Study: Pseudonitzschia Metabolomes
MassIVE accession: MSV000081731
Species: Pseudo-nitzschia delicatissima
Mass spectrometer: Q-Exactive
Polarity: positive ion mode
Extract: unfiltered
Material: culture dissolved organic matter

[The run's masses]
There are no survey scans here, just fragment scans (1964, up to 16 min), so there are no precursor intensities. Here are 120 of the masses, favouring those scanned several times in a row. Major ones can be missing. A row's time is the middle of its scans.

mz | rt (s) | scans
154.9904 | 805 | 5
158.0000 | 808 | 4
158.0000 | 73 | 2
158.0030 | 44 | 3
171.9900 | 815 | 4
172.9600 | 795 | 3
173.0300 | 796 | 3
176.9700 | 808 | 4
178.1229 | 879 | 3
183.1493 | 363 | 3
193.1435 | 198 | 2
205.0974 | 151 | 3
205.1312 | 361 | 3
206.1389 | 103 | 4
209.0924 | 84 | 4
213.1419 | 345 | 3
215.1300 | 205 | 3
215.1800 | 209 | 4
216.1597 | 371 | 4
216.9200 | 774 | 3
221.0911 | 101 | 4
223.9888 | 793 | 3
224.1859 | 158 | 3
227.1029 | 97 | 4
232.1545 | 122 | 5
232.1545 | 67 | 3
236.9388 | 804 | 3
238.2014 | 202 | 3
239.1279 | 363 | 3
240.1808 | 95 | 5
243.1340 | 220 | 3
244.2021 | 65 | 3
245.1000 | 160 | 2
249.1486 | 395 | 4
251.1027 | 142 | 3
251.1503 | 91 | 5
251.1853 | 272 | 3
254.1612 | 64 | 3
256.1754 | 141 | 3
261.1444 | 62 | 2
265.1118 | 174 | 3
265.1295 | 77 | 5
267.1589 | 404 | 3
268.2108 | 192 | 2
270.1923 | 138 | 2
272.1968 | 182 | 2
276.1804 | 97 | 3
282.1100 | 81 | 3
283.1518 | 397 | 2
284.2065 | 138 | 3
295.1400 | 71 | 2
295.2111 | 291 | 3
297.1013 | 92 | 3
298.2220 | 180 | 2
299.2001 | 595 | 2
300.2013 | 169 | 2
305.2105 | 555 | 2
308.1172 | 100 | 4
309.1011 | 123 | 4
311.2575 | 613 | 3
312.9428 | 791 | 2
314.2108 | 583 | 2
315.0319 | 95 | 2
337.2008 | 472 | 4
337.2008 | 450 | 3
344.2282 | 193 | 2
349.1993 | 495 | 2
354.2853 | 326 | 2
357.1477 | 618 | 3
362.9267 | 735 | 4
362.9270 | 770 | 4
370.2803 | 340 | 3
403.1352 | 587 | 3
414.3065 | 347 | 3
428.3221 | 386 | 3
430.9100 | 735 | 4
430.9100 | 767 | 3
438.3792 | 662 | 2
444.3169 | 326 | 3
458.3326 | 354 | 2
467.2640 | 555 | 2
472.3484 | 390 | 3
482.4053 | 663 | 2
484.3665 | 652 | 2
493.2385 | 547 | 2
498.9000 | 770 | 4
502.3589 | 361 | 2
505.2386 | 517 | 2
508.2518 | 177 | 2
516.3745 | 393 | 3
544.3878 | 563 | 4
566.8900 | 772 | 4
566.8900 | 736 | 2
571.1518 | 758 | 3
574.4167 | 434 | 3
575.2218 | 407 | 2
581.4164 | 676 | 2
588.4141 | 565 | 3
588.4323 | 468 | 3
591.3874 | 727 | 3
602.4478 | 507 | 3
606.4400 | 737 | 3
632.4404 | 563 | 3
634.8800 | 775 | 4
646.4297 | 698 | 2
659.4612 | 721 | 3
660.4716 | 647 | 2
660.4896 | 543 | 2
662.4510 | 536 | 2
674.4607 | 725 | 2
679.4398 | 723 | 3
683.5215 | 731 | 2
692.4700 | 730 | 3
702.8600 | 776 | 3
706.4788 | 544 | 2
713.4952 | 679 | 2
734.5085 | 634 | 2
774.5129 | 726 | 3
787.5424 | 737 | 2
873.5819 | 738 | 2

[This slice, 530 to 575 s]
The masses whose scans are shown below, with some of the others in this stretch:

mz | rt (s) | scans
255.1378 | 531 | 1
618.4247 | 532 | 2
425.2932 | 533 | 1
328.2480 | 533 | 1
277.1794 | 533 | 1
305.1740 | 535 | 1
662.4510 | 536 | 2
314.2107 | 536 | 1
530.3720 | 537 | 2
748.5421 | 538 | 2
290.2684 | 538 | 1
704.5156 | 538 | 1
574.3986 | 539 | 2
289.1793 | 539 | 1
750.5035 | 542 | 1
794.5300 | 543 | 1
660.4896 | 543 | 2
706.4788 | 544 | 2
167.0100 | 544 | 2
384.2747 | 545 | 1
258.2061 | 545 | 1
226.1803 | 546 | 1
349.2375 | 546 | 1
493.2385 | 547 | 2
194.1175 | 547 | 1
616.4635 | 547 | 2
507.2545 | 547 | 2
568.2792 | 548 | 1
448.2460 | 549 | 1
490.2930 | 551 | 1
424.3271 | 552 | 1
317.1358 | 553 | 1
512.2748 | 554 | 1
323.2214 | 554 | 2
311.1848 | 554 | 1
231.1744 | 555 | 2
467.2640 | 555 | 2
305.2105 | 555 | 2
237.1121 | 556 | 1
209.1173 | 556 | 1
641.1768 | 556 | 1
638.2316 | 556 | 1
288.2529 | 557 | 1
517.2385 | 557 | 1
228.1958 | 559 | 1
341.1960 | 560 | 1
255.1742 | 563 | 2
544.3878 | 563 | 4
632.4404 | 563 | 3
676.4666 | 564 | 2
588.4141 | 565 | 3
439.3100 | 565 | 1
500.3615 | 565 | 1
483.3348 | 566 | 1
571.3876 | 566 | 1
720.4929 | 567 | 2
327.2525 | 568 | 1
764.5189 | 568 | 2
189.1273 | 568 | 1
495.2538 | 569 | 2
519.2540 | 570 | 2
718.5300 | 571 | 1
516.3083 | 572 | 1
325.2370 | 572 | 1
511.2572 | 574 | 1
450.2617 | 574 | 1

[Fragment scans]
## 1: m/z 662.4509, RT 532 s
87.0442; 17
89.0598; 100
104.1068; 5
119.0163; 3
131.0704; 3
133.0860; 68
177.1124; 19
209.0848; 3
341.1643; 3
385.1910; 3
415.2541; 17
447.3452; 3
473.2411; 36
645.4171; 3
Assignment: Ion formula probably C34H64NO11+. This spectrum alone may not be enough to confirm it. Confidence 0.59.
Peaks:
- 87.0442: C4H7O2+
- 89.0598: C4H9O2+
- 133.0860: C6H13O3+
- 177.1124: C8H17O4+
- 415.2541: C18H39O10+
Structure candidates for C34H60O11 [M+NH4]+, most likely first:
- 0.30 CCCCCCCCCc1ccc(OCCOCCOCCOCCOCCOCCOCCOCCOCCC(=O)O)cc1
- 0.03 CCCCCCCCCc1ccc(OCCOCCOCCOCCOCCOCCOCCOCCOCC(=O)OC)cc1
- 0.67 other

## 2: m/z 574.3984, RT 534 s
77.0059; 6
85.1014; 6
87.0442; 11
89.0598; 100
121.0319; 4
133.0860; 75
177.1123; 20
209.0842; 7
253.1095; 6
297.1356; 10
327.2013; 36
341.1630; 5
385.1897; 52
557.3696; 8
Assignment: By mass alone: 133.0860 C6H13O3+, 89.0598 C4H9O2+, 87.0442 C4H7O2+, 85.1014 C6H13+. No confident formula. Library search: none.

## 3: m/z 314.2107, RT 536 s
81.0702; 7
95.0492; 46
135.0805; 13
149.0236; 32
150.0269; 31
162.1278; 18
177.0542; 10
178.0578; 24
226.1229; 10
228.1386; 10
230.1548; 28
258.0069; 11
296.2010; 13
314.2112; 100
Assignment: Neutral losses: H2O to 296.2010. By mass alone: 162.1278 C11H16N+, 135.0805 C9H11O+, 95.0492 C6H7O+, 81.0702 C6H9+. No confident formula. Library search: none.

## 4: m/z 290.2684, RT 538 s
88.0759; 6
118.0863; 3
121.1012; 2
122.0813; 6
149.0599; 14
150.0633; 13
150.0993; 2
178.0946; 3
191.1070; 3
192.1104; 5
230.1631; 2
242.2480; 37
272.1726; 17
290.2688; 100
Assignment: Ion formula probably C16H36NO3+. This scan alone may not settle the call.

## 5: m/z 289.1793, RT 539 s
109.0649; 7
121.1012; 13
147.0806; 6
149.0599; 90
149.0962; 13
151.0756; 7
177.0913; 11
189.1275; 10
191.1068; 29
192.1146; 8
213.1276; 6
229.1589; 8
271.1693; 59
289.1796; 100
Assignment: Composition C18H25O3+; not identified further. Confidence 1.00.
Peaks:
- 109.0649: C7H9O+
- 121.1012: C9H13+
- 147.0806: C10H11O+
- 149.0599: C9H9O2+
- 149.0962: C10H13O+
- 151.0756: C9H11O2+
- 177.0913: C11H13O2+
- 189.1275: C13H17O+
- 191.1068: C12H15O2+
- 213.1276: C15H17O+
- 229.1589: C16H21O+
- 271.1693: C18H23O2+
- 289.1796: precursor

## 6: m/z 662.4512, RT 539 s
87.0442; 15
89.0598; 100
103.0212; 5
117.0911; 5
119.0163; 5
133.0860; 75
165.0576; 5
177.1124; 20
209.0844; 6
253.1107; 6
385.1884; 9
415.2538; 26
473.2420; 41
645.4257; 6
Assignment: By mass alone: 133.0860 C6H13O3+, 89.0598 C4H9O2+, 87.0442 C4H7O2+. No confident formula. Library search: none.

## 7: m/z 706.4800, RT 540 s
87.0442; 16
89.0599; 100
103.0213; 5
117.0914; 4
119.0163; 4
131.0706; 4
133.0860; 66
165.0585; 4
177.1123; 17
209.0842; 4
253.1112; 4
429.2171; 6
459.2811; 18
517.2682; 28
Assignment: By mass alone: 133.0860 C6H13O3+, 89.0599 C4H9O2+, 87.0442 C4H7O2+. No confident formula. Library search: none.

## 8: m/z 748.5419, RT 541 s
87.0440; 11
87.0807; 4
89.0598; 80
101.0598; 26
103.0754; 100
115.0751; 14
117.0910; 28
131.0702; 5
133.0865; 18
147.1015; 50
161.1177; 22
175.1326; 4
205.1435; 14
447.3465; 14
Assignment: Ion C36H78NO14+, likely [M+NH4]+ of C36H74O14; structure open. Confidence 0.76.
Peaks:
- 87.0440: C4H7O2+
- 87.0807: C5H11O+
- 89.0598: C4H9O2+
- 101.0598: C5H9O2+
- 103.0754: C5H11O2+
- 115.0751: C6H11O2+
- 117.0910: C6H13O2+
- 131.0702: C6H11O3+
- 133.0865: C6H13O3+
- 147.1015: C7H15O3+
- 161.1177: C8H17O3+
- 175.1326: C9H19O3+
- 205.1435: C10H21O4+

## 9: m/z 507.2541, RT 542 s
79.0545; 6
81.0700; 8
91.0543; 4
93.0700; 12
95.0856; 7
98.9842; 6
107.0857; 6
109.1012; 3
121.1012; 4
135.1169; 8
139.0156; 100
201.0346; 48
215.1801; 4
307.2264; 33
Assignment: By mass alone: 135.1169 C10H15+, 107.0857 C8H11+, 95.0856 C7H11+, 93.0700 C7H9+, 81.0700 C6H9+, 79.0545 C6H7+. No confident formula. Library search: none.

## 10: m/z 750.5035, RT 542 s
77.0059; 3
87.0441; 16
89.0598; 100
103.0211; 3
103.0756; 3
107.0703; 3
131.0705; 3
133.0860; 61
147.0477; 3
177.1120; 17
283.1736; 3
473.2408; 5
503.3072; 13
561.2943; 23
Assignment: By mass alone: 133.0860 C6H13O3+, 89.0598 C4H9O2+, 87.0441 C4H7O2+. No confident formula. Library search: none.

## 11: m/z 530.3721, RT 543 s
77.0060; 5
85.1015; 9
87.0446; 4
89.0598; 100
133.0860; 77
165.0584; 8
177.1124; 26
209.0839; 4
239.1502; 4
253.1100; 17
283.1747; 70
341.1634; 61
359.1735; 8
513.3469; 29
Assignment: Ion formula probably C25H56NO8S+. Confidence 0.55.
Peaks:
- 77.0060: C2H5OS+
- 85.1015: C6H13+
- 89.0598: C4H9O2+
- 133.0860: C6H13O3+
- 165.0584: C6H13O3S+
- 177.1124: C8H17O4+
- 209.0839: C8H17O4S+
- 283.1747: C12H27O7+
- 359.1735: C14H31O8S+
- 513.3469: C25H53O8S+

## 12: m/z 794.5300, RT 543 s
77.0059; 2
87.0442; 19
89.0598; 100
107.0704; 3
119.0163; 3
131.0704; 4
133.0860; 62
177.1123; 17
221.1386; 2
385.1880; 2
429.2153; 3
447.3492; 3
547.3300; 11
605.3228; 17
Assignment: By mass alone: 133.0860 C6H13O3+, 89.0598 C4H9O2+, 87.0442 C4H7O2+. No confident formula. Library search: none.

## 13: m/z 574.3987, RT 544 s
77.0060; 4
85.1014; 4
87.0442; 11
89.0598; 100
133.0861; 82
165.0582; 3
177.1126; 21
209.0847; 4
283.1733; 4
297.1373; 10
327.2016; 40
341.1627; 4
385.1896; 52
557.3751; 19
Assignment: By mass alone: 133.0861 C6H13O3+, 89.0598 C4H9O2+, 87.0442 C4H7O2+. No confident formula. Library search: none.

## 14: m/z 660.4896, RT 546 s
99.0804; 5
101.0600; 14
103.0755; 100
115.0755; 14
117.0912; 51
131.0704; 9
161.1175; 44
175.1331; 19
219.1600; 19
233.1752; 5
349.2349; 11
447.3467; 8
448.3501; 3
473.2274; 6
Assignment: Ion C32H70NO12+, likely [M+NH4]+ of C32H66O12; structure open. Confidence 0.98.
Peaks:
- 99.0804: C6H11O+
- 101.0600: C5H9O2+
- 103.0755: C5H11O2+
- 115.0755: C6H11O2+
- 117.0912: C6H13O2+
- 131.0704: C6H11O3+
- 161.1175: C8H17O3+
- 175.1331: C9H19O3+
- 219.1600: C11H23O4+
- 233.1752: C12H25O4+
Structure candidates for C32H66O12 [M+NH4]+, most likely first:
- 0.08 CC(O)COC(C)COC(C)COC(C)COC(C)COC(C)COC(C)COC(C)COC(C)COC(C)COCCO (in silico)
- 0.06 CC(CO)OCC(C)OCC(C)OCC(C)OCC(C)OCC(C)OCC(C)OCC(C)OCC(C)OCC(C)OCCO (in silico)
- 0.04 CCOCC(O)COC(C)COC(C)COC(C)COC(C)COC(C)COC(C)COC(C)COC(C)COC(C)CO
- 0.82 other

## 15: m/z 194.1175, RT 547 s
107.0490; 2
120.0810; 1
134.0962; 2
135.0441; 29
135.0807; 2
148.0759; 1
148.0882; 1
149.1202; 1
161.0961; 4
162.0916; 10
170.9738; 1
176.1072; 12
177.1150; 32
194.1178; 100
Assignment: Ion C11H16NO2+, likely [M+H]+ of C11H15NO2; structure open. Confidence 0.90.
Peaks:
- 107.0490: C7H7O+
- 120.0810: C8H10N+
- 134.0962: C9H12N+
- 135.0441: C8H7O2+
- 135.0807: C9H11O+
- 162.0916: C10H12NO+
- 176.1072: C11H14NO+
- 194.1178: precursor

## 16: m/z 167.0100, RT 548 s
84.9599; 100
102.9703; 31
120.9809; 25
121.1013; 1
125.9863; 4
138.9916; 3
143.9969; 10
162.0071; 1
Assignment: Reads as calcium adduct ion (CaC3H8N2O2Na+). Confidence 0.86.

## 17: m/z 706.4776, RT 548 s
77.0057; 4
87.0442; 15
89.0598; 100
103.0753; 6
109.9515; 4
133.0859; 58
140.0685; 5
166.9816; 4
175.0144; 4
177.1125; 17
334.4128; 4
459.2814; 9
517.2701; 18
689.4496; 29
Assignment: Neutral losses: NH3 to 689.4496. By mass alone: 133.0859 C6H13O3+, 103.0753 C5H11O2+, 89.0598 C4H9O2+, 87.0442 C4H7O2+. No confident formula. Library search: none.

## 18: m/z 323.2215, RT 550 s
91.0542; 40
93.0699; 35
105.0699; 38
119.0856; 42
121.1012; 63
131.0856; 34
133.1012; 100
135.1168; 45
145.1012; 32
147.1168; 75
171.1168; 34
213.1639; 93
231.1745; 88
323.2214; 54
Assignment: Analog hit: Dihydrotestosterone | CC12CCC3C(CCC4CC(=O)CCC43C)C1CCC2O | [M+H]+ | delta +31.9898 | +O2. Formula C19H30O4, [M+H]+. The formula is firmer than the structure.
Peaks:
- 91.0542: C7H7+
- 93.0699: C7H9+
- 105.0699: C8H9+
- 119.0856: C9H11+
- 121.1012: C9H13+
- 131.0856: C10H11+
- 133.1012: C10H13+
- 135.1168: C10H15+
- 145.1012: C11H13+
- 147.1168: C11H15+
- 171.1168: C13H15+
- 213.1639: C16H21+
- 323.2214: precursor

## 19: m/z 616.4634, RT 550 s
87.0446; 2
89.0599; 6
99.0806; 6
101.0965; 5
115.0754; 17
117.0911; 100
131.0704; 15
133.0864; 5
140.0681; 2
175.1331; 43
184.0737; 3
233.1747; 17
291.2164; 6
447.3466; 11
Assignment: [M+NH4]+ of C30H62O11: PPG (10), CC(O)COC(C)COC(C)COC(C)COC(C)COC(C)COC(C)COC(C)COC(C)COC(C)CO, or an isomer much like it. Confidence 0.93. Class: Organooxygen compounds.
Peaks:
- 89.0599: C4H9O2+
- 99.0806: C6H11O+
- 101.0965: C6H13O+
- 115.0754: C6H11O2+
- 117.0911: C6H13O2+
- 131.0704: C6H11O3+
- 133.0864: C6H13O3+
- 175.1331: C9H19O3+
- 233.1747: C12H25O4+
- 291.2164: C15H31O5+
Structure candidates for C30H62O11 [M+NH4]+, most likely first:
- 0.47 PPG (10), CC(O)COC(C)COC(C)COC(C)COC(C)COC(C)COC(C)COC(C)COC(C)COC(C)CO
- 0.10 CC(O)COC(C)COC(C)COC(C)COC(C)COCC(C)OCC(C)OCC(C)OCC(C)OCC(C)O
- 0.43 other

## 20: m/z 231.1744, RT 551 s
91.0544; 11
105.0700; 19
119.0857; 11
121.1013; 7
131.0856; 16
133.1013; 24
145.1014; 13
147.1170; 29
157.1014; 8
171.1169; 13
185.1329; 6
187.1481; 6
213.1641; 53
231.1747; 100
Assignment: Composition C16H23O+; not identified further. Confidence 1.00.
Peaks:
- 91.0544: C7H7+
- 105.0700: C8H9+
- 119.0857: C9H11+
- 121.1013: C9H13+
- 131.0856: C10H11+
- 133.1013: C10H13+
- 145.1014: C11H13+
- 147.1170: C11H15+
- 157.1014: C12H13+
- 171.1169: C13H15+
- 185.1329: C14H17+
- 187.1481: C14H19+
- 213.1641: C16H21+
- 231.1747: precursor

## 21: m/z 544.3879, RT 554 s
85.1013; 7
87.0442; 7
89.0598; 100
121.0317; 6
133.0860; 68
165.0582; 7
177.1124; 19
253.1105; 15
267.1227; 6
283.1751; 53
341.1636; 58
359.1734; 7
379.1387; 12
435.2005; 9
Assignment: By mass alone: 133.0860 C6H13O3+, 89.0598 C4H9O2+, 87.0442 C4H7O2+, 85.1013 C6H13+. No confident formula. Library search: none.

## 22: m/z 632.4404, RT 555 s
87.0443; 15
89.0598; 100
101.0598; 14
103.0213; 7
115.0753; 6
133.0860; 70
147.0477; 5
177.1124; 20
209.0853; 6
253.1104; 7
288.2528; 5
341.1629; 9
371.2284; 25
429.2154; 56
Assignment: By mass alone: 133.0860 C6H13O3+, 115.0753 C6H11O2+, 101.0598 C5H9O2+, 89.0598 C4H9O2+, 87.0443 C4H7O2+. No confident formula. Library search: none.

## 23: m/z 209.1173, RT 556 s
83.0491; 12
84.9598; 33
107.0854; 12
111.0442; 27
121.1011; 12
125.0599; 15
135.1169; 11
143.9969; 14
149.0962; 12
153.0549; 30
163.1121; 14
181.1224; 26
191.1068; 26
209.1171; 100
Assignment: Composition C12H17O3+; not identified further. Confidence 0.99.
Peaks:
- 83.0491: C5H7O+
- 107.0854: C8H11+
- 111.0442: C6H7O2+
- 121.1011: C9H13+
- 125.0599: C7H9O2+
- 135.1169: C10H15+
- 149.0962: C10H13O+
- 153.0549: C8H9O3+
- 163.1121: C11H15O+
- 181.1224: C11H17O2+
- 191.1068: C12H15O2+
- 209.1171: precursor

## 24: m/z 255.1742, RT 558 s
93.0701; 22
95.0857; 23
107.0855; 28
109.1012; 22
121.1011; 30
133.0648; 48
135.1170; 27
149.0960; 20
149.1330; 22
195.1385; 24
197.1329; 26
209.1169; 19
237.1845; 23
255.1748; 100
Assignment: Ion formula probably C18H23O+. Confidence 0.89.
Peaks:
- 93.0701: C7H9+
- 95.0857: C7H11+
- 107.0855: C8H11+
- 109.1012: C8H13+
- 121.1011: C9H13+
- 133.0648: C9H9O+
- 135.1170: C10H15+
- 149.0960: C10H13O+
- 149.1330: C11H17+
- 197.1329: C15H17+
- 255.1748: precursor

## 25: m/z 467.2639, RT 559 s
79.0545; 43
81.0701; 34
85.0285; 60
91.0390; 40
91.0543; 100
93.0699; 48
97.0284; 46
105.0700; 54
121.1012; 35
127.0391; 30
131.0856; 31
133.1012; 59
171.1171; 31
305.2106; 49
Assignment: Likely the lipid MGMG 16:4 (C25H40O9, [M+H-H2O]+). Confidence 0.77.
Peaks:
- 79.0545: C6H7+
- 81.0701: C6H9+
- 85.0285: C4H5O2+
- 91.0390: C3H7O3+
- 91.0543: C7H7+
- 93.0699: C7H9+
- 97.0284: C5H5O2+
- 105.0700: C8H9+
- 121.1012: C9H13+
- 127.0391: C6H7O3+
- 131.0856: C10H11+
- 133.1012: C10H13+
- 171.1171: C13H15+
- 305.2106: C19H29O3+

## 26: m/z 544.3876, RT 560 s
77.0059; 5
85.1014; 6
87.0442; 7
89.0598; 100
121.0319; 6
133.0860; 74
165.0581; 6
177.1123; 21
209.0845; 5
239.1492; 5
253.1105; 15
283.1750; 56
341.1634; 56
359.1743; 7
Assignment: By mass alone: 133.0860 C6H13O3+, 89.0598 C4H9O2+, 87.0442 C4H7O2+, 85.1014 C6H13+. No confident formula. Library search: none.

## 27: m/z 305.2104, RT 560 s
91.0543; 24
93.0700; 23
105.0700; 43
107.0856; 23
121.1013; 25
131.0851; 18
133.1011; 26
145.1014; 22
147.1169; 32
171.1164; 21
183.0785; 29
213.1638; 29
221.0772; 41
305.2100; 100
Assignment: Appears at about the same time as scan 18, and the two masses fit one molecule, C19H30O4, as [M+H]+ there and [M+H-H2O]+ here. Tentatively the lipid MG 16:4 (C19H30O4, [M+H-H2O]+). Confidence 0.61.
Peaks:
- 91.0543: C7H7+
- 93.0700: C7H9+
- 105.0700: C8H9+
- 107.0856: C8H11+
- 121.1013: C9H13+
- 131.0851: C10H11+
- 133.1011: C10H13+
- 145.1014: C11H13+
- 147.1169: C11H15+
- 171.1164: C13H15+
- 213.1638: C16H21+
- 305.2100: precursor

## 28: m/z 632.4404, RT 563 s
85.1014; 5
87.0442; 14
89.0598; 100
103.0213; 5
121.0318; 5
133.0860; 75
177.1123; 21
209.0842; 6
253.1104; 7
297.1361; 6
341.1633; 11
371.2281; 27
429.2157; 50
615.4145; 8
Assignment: By mass alone: 133.0860 C6H13O3+, 89.0598 C4H9O2+, 87.0442 C4H7O2+. No confident formula. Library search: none.

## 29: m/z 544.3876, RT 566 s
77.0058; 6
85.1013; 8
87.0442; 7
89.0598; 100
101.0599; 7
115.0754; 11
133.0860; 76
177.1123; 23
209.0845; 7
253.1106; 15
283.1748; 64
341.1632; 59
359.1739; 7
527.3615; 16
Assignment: Neutral losses: NH3 to 527.3615. By mass alone: 133.0860 C6H13O3+, 115.0754 C6H11O2+, 101.0599 C5H9O2+, 89.0598 C4H9O2+, 87.0442 C4H7O2+, 85.1013 C6H13+. No confident formula. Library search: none.

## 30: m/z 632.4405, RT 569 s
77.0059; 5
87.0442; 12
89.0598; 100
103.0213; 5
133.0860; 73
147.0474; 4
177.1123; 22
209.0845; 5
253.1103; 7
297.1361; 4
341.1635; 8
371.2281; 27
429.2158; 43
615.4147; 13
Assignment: Neutral losses: NH3 to 615.4147. By mass alone: 133.0860 C6H13O3+, 89.0598 C4H9O2+, 87.0442 C4H7O2+. No confident formula. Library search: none.

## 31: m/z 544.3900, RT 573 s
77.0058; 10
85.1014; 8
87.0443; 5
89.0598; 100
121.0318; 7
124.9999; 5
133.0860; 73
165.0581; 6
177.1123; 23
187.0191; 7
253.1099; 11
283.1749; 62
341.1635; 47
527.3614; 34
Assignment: By mass alone: 133.0860 C6H13O3+, 89.0598 C4H9O2+, 85.1014 C6H13+. No confident formula. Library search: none.

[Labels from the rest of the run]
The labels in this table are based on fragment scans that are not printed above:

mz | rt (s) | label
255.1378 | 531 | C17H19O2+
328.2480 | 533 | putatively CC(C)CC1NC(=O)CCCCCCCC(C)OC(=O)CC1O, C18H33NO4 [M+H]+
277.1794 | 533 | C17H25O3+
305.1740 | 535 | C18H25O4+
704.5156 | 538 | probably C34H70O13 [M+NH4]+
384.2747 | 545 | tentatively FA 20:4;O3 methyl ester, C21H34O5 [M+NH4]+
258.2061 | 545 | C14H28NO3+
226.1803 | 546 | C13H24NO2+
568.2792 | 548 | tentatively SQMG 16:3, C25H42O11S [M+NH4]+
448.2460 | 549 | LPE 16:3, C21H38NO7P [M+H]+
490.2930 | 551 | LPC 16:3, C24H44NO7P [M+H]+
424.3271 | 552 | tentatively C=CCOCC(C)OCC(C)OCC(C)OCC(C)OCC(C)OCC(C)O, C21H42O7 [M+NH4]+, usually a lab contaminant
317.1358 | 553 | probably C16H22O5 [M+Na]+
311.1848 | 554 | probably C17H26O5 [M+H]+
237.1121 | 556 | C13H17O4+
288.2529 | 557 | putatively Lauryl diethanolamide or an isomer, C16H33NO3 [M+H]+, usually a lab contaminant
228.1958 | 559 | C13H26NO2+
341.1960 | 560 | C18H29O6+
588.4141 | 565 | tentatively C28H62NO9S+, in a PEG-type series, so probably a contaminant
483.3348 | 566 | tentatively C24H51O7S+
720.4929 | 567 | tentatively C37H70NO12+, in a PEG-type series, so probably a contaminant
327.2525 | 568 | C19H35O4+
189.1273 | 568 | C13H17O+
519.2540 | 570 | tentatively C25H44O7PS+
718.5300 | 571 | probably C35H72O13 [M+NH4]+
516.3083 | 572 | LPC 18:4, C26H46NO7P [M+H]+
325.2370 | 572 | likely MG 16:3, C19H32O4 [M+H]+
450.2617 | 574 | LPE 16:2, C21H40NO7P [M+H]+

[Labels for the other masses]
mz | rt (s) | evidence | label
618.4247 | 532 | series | likely a PEG-type polymer or detergent, one of a series with steps of C2H4O
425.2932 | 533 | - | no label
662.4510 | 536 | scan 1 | tentatively C34H64NO11+, in a PEG-type series, so probably a contaminant
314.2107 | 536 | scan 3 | no label
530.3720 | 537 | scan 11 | tentatively C25H56NO8S+, in a PEG-type series, so probably a contaminant
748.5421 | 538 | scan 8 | probably C36H74O14 [M+NH4]+
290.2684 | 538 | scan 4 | tentatively C16H36NO3+
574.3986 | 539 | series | likely a PEG-type polymer or detergent, one of a series with steps of C2H4O
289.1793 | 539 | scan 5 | C18H25O3+
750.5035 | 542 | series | likely a PEG-type polymer or detergent, one of a series with steps of C2H4O
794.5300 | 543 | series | likely a PEG-type polymer or detergent, one of a series with steps of C2H4O
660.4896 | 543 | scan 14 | probably C32H66O12 [M+NH4]+
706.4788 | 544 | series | likely a PEG-type polymer or detergent, one of a series with steps of C2H4O
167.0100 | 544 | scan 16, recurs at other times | probably a calcium adduct ion (perhaps background, or a peak's tail)
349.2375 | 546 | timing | probably [M+H-H2O]+ of the molecule that gives 384.2747 (tentatively FA 20:4;O3 methyl ester)
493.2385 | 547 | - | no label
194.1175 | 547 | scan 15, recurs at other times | probably C11H15NO2 [M+H]+ (perhaps background, or a peak's tail)
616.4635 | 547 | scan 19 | PPG (10) or an isomer, C30H62O11 [M+NH4]+, usually a lab contaminant
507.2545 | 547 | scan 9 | no label
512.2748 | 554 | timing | probably [M+Na]+ of the molecule that gives 490.2930 (LPC 16:3)
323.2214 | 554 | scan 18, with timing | probably [M+H]+ of the molecule that gives 305.2105 (tentatively MG 16:4)
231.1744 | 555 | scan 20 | C16H23O+
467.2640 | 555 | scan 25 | likely MGMG 16:4, C25H40O9 [M+H-H2O]+
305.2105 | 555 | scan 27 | tentatively MG 16:4, C19H30O4 [M+H-H2O]+
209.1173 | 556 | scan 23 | C12H17O3+
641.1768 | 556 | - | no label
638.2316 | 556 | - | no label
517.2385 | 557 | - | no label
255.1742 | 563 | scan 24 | tentatively C18H23O+
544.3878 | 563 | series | likely a PEG-type polymer or detergent, one of a series with steps of C2H4O
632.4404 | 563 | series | likely a PEG-type polymer or detergent, one of a series with steps of C2H4O
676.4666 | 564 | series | likely a PEG-type polymer or detergent, one of a series with steps of C2H4O
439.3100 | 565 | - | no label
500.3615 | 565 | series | likely a PEG-type polymer or detergent, one of a series with steps of C2H4O
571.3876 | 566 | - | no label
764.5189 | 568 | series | likely a PEG-type polymer or detergent, one of a series with steps of C2H4O
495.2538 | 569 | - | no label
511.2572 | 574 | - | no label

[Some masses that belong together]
- At 545 s, 2 masses probably come from one molecule, tentatively FA 20:4;O3 methyl ester (C21H34O5): 384.2747 [M+NH4]+ and 349.2375 [M+H-H2O]+.
- At 551 s, 2 masses probably come from one molecule, LPC 16:3 (C24H44NO7P): 490.2930 [M+H]+ and 512.2748 [M+Na]+.
- At 555 s, 2 masses probably come from one molecule, tentatively MG 16:4 (C19H30O4): 305.2105 [M+H-H2O]+ and 323.2214 [M+H]+.